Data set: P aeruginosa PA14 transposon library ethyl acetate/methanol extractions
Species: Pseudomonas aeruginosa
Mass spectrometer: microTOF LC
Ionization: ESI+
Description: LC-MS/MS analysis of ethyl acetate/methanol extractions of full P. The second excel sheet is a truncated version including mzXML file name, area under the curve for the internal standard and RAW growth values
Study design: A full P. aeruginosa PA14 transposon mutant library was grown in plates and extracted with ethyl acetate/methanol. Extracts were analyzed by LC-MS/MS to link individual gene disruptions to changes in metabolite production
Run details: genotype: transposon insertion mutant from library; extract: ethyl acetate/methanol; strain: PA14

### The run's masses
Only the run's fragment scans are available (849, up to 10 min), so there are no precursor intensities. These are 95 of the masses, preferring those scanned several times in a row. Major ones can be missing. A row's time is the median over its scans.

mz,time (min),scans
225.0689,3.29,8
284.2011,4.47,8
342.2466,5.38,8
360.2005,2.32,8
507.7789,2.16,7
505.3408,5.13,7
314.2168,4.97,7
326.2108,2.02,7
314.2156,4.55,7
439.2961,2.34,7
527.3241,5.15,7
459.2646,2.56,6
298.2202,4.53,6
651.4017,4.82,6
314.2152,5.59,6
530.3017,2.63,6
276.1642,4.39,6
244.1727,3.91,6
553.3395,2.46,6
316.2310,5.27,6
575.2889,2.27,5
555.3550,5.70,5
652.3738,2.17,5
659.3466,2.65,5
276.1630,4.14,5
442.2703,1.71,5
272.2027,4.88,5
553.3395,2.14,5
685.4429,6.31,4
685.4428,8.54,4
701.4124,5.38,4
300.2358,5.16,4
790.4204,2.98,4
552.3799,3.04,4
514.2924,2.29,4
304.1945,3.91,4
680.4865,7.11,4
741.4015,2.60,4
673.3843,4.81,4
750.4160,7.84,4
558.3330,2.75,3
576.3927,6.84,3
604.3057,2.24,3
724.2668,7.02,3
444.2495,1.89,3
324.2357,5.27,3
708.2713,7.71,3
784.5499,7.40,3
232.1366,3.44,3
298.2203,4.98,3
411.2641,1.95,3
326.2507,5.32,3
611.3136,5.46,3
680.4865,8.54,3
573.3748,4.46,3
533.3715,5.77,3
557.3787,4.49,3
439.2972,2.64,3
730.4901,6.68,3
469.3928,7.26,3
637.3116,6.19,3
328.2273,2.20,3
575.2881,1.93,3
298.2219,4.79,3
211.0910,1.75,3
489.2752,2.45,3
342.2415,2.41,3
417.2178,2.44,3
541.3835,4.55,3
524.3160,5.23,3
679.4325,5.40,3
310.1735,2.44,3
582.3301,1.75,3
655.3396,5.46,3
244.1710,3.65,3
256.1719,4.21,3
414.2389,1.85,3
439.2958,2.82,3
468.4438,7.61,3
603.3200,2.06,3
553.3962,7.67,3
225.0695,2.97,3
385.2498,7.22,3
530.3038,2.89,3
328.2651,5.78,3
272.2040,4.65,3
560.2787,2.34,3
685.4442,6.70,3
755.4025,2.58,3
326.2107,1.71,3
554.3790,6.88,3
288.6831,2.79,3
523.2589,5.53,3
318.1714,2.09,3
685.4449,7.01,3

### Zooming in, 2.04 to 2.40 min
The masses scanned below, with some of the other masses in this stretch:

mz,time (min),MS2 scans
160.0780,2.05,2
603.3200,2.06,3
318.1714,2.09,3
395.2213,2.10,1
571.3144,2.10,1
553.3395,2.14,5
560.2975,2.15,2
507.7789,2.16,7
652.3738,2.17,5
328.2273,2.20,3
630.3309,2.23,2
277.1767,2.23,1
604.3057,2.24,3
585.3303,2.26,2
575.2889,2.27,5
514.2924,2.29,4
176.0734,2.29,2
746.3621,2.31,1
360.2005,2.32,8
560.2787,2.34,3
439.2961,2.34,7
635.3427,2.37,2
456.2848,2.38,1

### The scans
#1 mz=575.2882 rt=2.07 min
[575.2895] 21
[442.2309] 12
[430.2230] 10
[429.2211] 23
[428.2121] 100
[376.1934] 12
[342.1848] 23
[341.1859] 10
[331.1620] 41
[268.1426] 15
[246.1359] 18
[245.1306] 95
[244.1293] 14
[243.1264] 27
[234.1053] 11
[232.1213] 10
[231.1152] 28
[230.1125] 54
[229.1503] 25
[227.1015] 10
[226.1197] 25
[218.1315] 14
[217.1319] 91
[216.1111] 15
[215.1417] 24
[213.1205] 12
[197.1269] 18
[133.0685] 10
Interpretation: Tentatively NC(=O)CCC(NC(=O)C1CCCN1C(=O)C1CCCN1C(=O)C(N)Cc1ccccc1)C(=O)NC(CO)C(=O)O or a related isomer (C27H38N6O8, [M+H]+). Class: Polypeptides. This scan alone may not settle the call.
Peak formulas, by exact mass:
- 213.1205: C5H17N4O5+
- 215.1417: C15H19O+
- 226.1197: C10H16N3O3+
- 230.1125: C9H16N3O4+
- 234.1053: C15H12N3+
- 243.1264: C13H15N4O+
- 244.1293: C10H18N3O4+

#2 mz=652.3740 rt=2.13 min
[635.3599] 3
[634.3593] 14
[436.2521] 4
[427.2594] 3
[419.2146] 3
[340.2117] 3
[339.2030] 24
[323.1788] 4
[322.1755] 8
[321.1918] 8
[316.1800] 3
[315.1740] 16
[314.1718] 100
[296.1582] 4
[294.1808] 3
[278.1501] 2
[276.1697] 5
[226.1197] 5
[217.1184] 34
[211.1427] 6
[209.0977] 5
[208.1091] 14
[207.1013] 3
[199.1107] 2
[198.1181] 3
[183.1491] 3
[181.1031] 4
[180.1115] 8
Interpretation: C30H50N7O9+; most likely C30H49N7O9 as [M+H]+. No structure assigned. Class: Polypeptides.
Ranked candidates for C30H49N7O9 [M+H]+:
- CC(C)CC(NC(=O)C1CCCN1C(=O)C(N)CCC(N)=O)C(=O)N1CCCC1C(=O)N1CCCC1C(=O)NC(C(=O)O)C(C)O (in silico), p=13%
- none of these, p=87%
Peak formulas, by exact mass:
- 208.1091: C10H14N3O2+
- 226.1197: C10H16N3O3+
- 634.3593: C30H48N7O8+ (loss of H2O)

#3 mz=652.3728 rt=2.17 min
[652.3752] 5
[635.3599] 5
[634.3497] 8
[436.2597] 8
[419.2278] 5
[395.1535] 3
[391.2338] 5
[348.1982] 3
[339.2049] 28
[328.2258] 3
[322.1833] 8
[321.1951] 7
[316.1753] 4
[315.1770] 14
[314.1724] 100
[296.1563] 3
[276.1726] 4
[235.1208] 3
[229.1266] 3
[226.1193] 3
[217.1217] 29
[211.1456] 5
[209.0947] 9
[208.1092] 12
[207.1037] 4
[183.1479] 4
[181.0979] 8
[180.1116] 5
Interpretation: C30H50N7O9+; most likely C30H49N7O9 as [M+H]+. No structure assigned. Class: Polypeptides.
Ranked candidates for C30H49N7O9 [M+H]+:
- CC(C)CC(NC(=O)C1CCCN1C(=O)C(N)CCC(N)=O)C(=O)N1CCCC1C(=O)N1CCCC1C(=O)NC(C(=O)O)C(C)O (in silico), p=13%
- none of these, p=87%
Peak formulas, by exact mass:
- 181.0979: C9H13N2O2+
- 208.1092: C10H14N3O2+
- 634.3497: C30H48N7O8+ (loss of H2O)

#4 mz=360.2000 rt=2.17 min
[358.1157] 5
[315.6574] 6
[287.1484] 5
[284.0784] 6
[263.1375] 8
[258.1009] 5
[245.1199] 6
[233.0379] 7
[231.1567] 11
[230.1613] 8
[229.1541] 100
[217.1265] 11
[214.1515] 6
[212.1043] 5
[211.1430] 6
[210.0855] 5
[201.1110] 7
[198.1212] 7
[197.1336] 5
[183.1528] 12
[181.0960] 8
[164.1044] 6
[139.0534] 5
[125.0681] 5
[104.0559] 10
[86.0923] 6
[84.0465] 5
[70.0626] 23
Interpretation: Ion formula probably C16H30N3O4S+. This scan alone may not settle the call.
Ranked candidates for C16H29N3O4S [M+H]+:
- Met-Pro-Ile, CCC(C)C(NC(=O)C1CCCN1C(=O)C(N)CCSC)C(=O)O, p=25%
- Met-Pro-Leu, CSCCC(N)C(=O)N1CCCC1C(=O)NC(CC(C)C)C(=O)O, p=7%
- CSCCC(N)C(=O)N1CCC(C(=O)NC(C(=O)O)C(C)C)CC1, p=3%
- none of these, p=65%
Peak formulas, by exact mass:
- 181.0960: C9H13N2O2+
- 201.1110: C10H17O4+
- 210.0855: C9H12N3O3+
- 211.1430: C11H19N2O2+
- 217.1265: C11H21O2S+
- 229.1541: C11H21N2O3+
- 245.1199: C12H21O3S+
- 263.1375: C14H19N2O3+

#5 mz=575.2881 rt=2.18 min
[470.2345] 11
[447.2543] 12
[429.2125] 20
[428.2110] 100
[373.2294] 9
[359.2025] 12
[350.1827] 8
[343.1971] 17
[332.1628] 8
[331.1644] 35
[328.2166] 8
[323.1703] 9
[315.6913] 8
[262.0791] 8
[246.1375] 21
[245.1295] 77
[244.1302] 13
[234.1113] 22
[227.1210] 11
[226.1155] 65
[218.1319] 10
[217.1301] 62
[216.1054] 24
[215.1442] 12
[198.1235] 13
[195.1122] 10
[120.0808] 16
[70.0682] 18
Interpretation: Tentatively NC(=O)CCC(NC(=O)C1CCCN1C(=O)C1CCCN1C(=O)C(N)Cc1ccccc1)C(=O)NC(CO)C(=O)O or a related isomer (C27H38N6O8, [M+H]+). Class: Polypeptides. This scan alone may not settle the call.
Peak formulas, by exact mass:
- 120.0808: C8H10N+
- 195.1122: C10H15N2O2+
- 198.1235: C9H16N3O2+
- 215.1442: C15H19O+
- 217.1301: C8H17N4O3+
- 226.1155: C5H16N5O5+
- 234.1113: C13H16NO3+
- 244.1302: C10H18N3O4+
- 246.1375: C12H16N5O+
- 470.2345: C24H32N5O5+

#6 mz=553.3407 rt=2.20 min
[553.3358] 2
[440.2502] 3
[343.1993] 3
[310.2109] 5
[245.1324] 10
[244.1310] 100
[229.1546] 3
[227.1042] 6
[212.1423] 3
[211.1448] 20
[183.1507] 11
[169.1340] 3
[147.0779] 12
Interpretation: Tentatively CC(C)CC(N)C(=O)N1CCCC1C(=O)NC(C(=O)N1CCCC1C(=O)NC(CCC(N)=O)C(=O)O)C(C)C or a related isomer (C26H44N6O7, [M+H]+).
Peak formulas, by exact mass:
- 147.0779: C5H11N2O3+
- 183.1507: C10H19N2O+
- 211.1448: C11H19N2O2+
- 553.3358: C26H45N6O7+ (precursor)

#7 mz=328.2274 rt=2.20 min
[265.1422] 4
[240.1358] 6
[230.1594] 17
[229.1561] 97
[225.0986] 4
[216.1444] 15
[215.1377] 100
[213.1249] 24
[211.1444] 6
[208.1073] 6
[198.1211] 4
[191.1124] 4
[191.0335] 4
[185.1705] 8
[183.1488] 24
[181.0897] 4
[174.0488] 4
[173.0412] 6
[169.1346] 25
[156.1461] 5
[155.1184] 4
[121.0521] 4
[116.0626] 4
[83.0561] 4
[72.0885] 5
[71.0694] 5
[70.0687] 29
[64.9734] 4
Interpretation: Ion formula probably C16H30N3O4+. This scan alone may not settle the call.
Ranked candidates for C16H29N3O4 [M+H]+:
- Diprotin B, CC(C)CC(NC(=O)C1CCCN1C(=O)C(N)C(C)C)C(=O)O, p=13%
- CCC(C)C(NC(=O)C1CCCN1C(=O)C(N)C(C)C)C(=O)O, p=12%
- Ile-Pro-Val, CCC(C)C(N)C(=O)N1CCCC1C(=O)NC(C(=O)O)C(C)C, p=6%
- none of these, p=69%
Peak formulas, by exact mass:
- 169.1346: C9H17N2O+
- 174.0488: C5H8N3O4+
- 183.1488: C10H19N2O+
- 211.1444: C11H19N2O2+
- 215.1377: C10H19N2O3+
- 229.1561: C11H21N2O3+ (loss of C5H9NO)
- 240.1358: C11H18N3O3+ (loss of C5H12O)

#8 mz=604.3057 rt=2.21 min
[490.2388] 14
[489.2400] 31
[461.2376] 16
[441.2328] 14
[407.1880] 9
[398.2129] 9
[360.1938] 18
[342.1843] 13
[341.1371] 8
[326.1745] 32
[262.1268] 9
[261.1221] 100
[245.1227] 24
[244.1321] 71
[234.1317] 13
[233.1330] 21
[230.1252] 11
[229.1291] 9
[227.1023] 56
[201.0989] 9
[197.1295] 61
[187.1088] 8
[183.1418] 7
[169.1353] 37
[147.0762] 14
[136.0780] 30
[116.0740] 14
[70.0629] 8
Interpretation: Likely beta-casochemotide-1, CC(C)C(NC(=O)C1CCCN1C(=O)C(N)Cc1ccc(O)cc1)C(=O)NC(CCC(=O)O)C(=O)N1CCCC1C(=O)O or a close isomer (C29H41N5O9, [M+H]+). Class: Polypeptides.
Peak formulas, by exact mass:
- 147.0762: C5H11N2O3+
- 169.1353: C9H17N2O+
- 187.1088: C8H15N2O3+
- 197.1295: C10H17N2O2+
- 201.0989: C7H13N4O3+
- 227.1023: C10H15N2O4+
- 229.1291: C9H17N4O3+
- 230.1252: C8H16N5O3+
- 233.1330: C18H17+
- 234.1317: C10H20NO5+
- 244.1321: C15H18NO2+
- 245.1227: C9H17N4O4+
- 461.2376: C23H33N4O6+
- 489.2400: C24H33N4O7+

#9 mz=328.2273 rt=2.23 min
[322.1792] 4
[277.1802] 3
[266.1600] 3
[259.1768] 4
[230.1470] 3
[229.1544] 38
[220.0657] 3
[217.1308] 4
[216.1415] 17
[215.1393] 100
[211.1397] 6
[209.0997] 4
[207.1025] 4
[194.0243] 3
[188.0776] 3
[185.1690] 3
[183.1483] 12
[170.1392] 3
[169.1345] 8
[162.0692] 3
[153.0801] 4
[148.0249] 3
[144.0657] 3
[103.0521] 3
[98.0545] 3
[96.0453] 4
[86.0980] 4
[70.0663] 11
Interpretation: Ion formula probably C16H30N3O4+. This scan alone may not settle the call.
Ranked candidates for C16H29N3O4 [M+H]+:
- CCC(C)C(NC(=O)C1CCCN1C(=O)C(N)C(C)C)C(=O)O, p=10%
- Ile-Pro-Val, CCC(C)C(N)C(=O)N1CCCC1C(=O)NC(C(=O)O)C(C)C, p=9%
- Diprotin B, CC(C)CC(NC(=O)C1CCCN1C(=O)C(N)C(C)C)C(=O)O, p=8%
- none of these, p=73%
Peak formulas, by exact mass:
- 70.0663: C4H8N+
- 169.1345: C9H17N2O+
- 183.1483: C10H19N2O+
- 215.1393: C10H19N2O3+
- 229.1544: C11H21N2O3+ (loss of C5H9NO)

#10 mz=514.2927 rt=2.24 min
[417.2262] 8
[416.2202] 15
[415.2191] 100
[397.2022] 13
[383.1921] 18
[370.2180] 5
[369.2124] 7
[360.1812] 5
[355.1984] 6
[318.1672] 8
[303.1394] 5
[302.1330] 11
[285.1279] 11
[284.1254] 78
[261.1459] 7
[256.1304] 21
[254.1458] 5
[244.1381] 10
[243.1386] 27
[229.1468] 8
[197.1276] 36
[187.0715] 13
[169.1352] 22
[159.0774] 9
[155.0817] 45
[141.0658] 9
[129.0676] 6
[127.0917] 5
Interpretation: C23H40N5O8+; most likely C23H39N5O8 as [M+H]+. No structure assigned. This scan alone may not settle the call.
Peak formulas, by exact mass:
- 129.0676: C5H9N2O2+
- 141.0658: C6H9N2O2+
- 155.0817: C7H11N2O2+
- 159.0774: C6H11N2O3+
- 169.1352: C9H17N2O+
- 187.0715: C7H11N2O4+
- 197.1276: C10H17N2O2+
- 229.1468: C13H17N4+
- 243.1386: C16H19O2+
- 244.1381: C9H18N5O3+
- 254.1458: C7H20N5O5+
- 284.1254: C12H18N3O5+
- 360.1812: C20H26NO5+
- 369.2124: C17H29N4O5+
- 415.2191: C18H31N4O7+ (loss of C5H9NO)

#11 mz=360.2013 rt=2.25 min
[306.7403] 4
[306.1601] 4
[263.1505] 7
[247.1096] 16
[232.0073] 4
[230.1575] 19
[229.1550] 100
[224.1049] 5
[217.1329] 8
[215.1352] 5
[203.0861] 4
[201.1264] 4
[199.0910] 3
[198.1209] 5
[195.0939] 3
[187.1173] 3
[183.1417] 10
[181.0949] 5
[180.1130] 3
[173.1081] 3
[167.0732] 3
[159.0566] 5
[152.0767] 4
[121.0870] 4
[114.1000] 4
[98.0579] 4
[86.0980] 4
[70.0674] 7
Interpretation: Ion formula probably C17H30NO7+. This spectrum alone may not be enough to confirm it. Much of the strong signal is not assigned to this ion.

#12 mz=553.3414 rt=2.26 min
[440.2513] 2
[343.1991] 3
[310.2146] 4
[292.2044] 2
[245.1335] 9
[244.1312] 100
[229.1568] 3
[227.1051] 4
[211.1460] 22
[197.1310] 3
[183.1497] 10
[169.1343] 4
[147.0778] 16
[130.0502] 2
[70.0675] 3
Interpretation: Tentatively CC(C)CC(N)C(=O)N1CCCC1C(=O)NC(C(=O)N1CCCC1C(=O)NC(CCC(N)=O)C(=O)O)C(C)C or a related isomer (C26H44N6O7, [M+H]+).
Peak formulas, by exact mass:
- 147.0778: C5H11N2O3+
- 183.1497: C10H19N2O+

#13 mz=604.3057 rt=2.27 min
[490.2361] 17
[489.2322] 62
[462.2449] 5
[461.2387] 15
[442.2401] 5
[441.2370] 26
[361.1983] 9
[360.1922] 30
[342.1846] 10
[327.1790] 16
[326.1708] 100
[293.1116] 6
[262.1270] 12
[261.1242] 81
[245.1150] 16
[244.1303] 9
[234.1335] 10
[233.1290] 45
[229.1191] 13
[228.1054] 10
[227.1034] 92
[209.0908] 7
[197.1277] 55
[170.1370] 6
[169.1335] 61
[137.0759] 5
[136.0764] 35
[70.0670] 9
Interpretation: Likely beta-casochemotide-1, CC(C)C(NC(=O)C1CCCN1C(=O)C(N)Cc1ccc(O)cc1)C(=O)NC(CCC(=O)O)C(=O)N1CCCC1C(=O)O or a close isomer (C29H41N5O9, [M+H]+). Class: Polypeptides.
Peak formulas, by exact mass:
- 70.0670: C4H8N+
- 136.0764: C8H10NO+
- 169.1335: C9H17N2O+
- 197.1277: C10H17N2O2+
- 209.0908: C10H13N2O3+
- 227.1034: C10H15N2O4+
- 229.1191: C10H17N2O4+
- 233.1290: C13H17N2O2+
- 489.2322: C24H33N4O7+

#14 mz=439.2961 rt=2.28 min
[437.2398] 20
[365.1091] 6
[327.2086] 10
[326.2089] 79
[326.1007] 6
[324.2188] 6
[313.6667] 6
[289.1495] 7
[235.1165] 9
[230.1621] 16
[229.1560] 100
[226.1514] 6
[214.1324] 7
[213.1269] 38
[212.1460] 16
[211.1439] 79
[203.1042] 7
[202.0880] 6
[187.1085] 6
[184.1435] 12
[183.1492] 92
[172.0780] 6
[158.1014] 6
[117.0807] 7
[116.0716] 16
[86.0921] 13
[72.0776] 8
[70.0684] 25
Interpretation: C22H39N4O5+; most likely C22H38N4O5 as [M+H]+. No structure assigned. Class: Polypeptides. This scan alone may not settle the call.
Ranked candidates for C22H38N4O5 [M+H]+:
- CCC(C)C(N)C(=O)N1CCCC1C(=O)NC(CC(C)C)C(=O)N1CCCC1C(=O)O (in silico), p=6%
- CC(C)CC(N)C(=O)N1CCCC1C(=O)NC(CC(C)C)C(=O)N1CCCC1C(=O)O (in silico), p=5%
- CCC(C)C(NC(=O)C1CCCN1C(=O)C(N)CC(C)C)C(=O)N1CCCC1C(=O)O (in silico), p=3%
- none of these, p=86%
Peak formulas, by exact mass:
- 116.0716: C5H10NO2+
- 183.1492: C10H19N2O+
- 184.1435: C9H18N3O+
- 187.1085: C8H15N2O3+
- 202.0880: C12H12NO2+
- 211.1439: C11H19N2O2+
- 213.1269: C15H17O+
- 289.1495: C11H21N4O5+
- 324.2188: C18H30NO4+
- 327.2086: C20H27N2O2+

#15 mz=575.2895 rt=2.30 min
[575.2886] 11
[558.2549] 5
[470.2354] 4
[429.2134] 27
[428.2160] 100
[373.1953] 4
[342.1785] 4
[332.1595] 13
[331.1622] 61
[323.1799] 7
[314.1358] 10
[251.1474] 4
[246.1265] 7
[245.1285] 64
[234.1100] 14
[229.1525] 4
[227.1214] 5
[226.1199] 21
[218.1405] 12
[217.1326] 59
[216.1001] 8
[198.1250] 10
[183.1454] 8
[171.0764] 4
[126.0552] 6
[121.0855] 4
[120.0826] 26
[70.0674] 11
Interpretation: Likely NC(=O)CCC(NC(=O)C1CCCN1C(=O)C1CCCN1C(=O)C(N)Cc1ccccc1)C(=O)NC(CO)C(=O)O or a close isomer (C27H38N6O8, [M+H]+). Class: Polypeptides.
Peak formulas, by exact mass:
- 120.0826: C8H10N+
- 126.0552: C6H8NO2+
- 171.0764: C7H11N2O3+
- 217.1326: C13H17N2O+
- 245.1285: C14H17N2O2+
- 470.2354: C24H32N5O5+
- 558.2549: C27H36N5O8+ (loss of NH3)
- 575.2886: C27H39N6O8+ (precursor)

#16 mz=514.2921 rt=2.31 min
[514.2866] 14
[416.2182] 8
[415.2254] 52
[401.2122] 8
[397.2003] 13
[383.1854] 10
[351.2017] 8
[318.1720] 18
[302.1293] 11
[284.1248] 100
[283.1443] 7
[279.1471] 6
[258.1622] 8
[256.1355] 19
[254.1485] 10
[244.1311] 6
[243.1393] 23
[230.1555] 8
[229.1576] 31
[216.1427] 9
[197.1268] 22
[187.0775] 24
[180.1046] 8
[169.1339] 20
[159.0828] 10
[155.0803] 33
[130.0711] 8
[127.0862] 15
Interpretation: C23H40N5O8+; most likely C23H39N5O8 as [M+H]+. No structure assigned. This scan alone may not settle the call.
Peak formulas, by exact mass:
- 127.0862: C6H11N2O+
- 155.0803: C7H11N2O2+
- 169.1339: C9H17N2O+
- 187.0775: C12H11O2+
- 229.1576: C16H21O+
- 230.1555: C15H20NO+
- 243.1393: C16H19O2+
- 256.1355: C16H18NO2+
- 258.1622: C15H20N3O+
- 284.1248: C12H18N3O5+
- 302.1293: C7H20N5O8+
- 318.1720: C18H24NO4+
- 401.2122: C20H33O8+
- 514.2866: C23H40N5O8+ (precursor)

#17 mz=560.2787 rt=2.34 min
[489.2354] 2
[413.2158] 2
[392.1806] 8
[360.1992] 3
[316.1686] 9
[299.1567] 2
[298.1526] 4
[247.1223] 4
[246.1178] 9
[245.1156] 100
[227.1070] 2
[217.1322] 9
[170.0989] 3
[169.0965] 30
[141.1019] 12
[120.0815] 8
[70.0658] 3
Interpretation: Likely CC(N)C(=O)N1CCCC1C(=O)NC(Cc1ccccc1)C(=O)N1CCCC1C(=O)NC(CCC(=O)O)C(=O)O or a close isomer (C27H37N5O8, [M+H]+). Class: Polypeptides.
Peak formulas, by exact mass:
- 120.0815: C8H10N+
- 141.1019: C7H13N2O+
- 169.0965: C8H13N2O2+
- 217.1322: C13H17N2O+

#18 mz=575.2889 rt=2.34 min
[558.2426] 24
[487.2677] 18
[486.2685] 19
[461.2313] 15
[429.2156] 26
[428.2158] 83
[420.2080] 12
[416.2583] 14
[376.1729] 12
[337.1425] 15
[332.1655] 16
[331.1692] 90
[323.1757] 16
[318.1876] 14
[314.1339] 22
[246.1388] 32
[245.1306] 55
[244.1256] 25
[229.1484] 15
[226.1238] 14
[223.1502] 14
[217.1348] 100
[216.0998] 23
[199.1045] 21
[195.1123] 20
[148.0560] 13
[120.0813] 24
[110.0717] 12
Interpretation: Likely NC(=O)CCC(NC(=O)C1CCCN1C(=O)C1CCCN1C(=O)C(N)Cc1ccccc1)C(=O)NC(CO)C(=O)O or a close isomer (C27H38N6O8, [M+H]+). Class: Polypeptides. This scan alone may not settle the call.
Peak formulas, by exact mass:
- 110.0717: C5H8N3+
- 120.0813: C8H10N+
- 195.1123: C10H15N2O2+
- 199.1045: C4H15N4O5+
- 217.1348: C13H17N2O+
- 226.1238: C15H16NO+
- 244.1256: C5H18N5O6+
- 332.1655: C22H22NO2+
- 429.2156: C22H29N4O5+
- 486.2685: C25H36N5O5+ (loss of C2H3NO3)
- 487.2677: C24H35N6O5+ (loss of C3H4O3)

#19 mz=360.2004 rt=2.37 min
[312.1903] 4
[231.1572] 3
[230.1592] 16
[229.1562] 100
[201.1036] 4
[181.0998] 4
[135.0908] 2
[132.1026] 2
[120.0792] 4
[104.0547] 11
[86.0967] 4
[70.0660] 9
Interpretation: Ion formula probably C24H26NO2+. May be an in-source fragment.
Peak formulas, by exact mass:
- 70.0660: C4H8N+
- 86.0967: C5H12N+
- 181.0998: C14H13+
- 229.1562: C16H21O+

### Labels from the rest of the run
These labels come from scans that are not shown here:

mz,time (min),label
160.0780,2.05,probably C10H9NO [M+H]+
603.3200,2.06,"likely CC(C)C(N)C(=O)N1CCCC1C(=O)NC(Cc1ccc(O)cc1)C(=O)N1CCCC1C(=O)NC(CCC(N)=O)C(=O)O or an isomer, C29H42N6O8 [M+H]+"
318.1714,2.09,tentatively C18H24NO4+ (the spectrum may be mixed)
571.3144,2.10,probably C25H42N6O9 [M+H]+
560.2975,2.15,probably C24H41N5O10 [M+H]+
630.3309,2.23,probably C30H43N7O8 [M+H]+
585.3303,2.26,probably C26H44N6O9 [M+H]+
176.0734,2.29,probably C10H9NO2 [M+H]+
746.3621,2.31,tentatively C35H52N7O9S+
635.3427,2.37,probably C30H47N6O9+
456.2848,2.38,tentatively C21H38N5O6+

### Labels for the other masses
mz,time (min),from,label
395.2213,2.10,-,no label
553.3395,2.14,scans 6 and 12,"tentatively CC(C)CC(N)C(=O)N1CCCC1C(=O)NC(C(=O)N1CCCC1C(=O)NC(CCC(N)=O)C(=O)O)C(C)C or an isomer, C26H44N6O7 [M+H]+"
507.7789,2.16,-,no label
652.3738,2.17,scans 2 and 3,probably C30H49N7O9 [M+H]+
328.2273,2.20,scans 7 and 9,tentatively C16H30N3O4+
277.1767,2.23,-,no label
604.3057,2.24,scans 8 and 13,"likely beta-casochemotide-1 or an isomer, C29H41N5O9 [M+H]+"
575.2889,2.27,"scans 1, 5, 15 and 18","likely NC(=O)CCC(NC(=O)C1CCCN1C(=O)C1CCCN1C(=O)C(N)Cc1ccccc1)C(=O)NC(CO)C(=O)O or an isomer, C27H38N6O8 [M+H]+"
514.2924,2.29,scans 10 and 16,probably C23H39N5O8 [M+H]+
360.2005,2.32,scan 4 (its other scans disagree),tentatively C16H30N3O4S+
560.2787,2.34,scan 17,"likely CC(N)C(=O)N1CCCC1C(=O)NC(Cc1ccccc1)C(=O)N1CCCC1C(=O)NC(CCC(=O)O)C(=O)O or an isomer, C27H37N5O8 [M+H]+"
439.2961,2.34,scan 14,probably C22H38N4O5 [M+H]+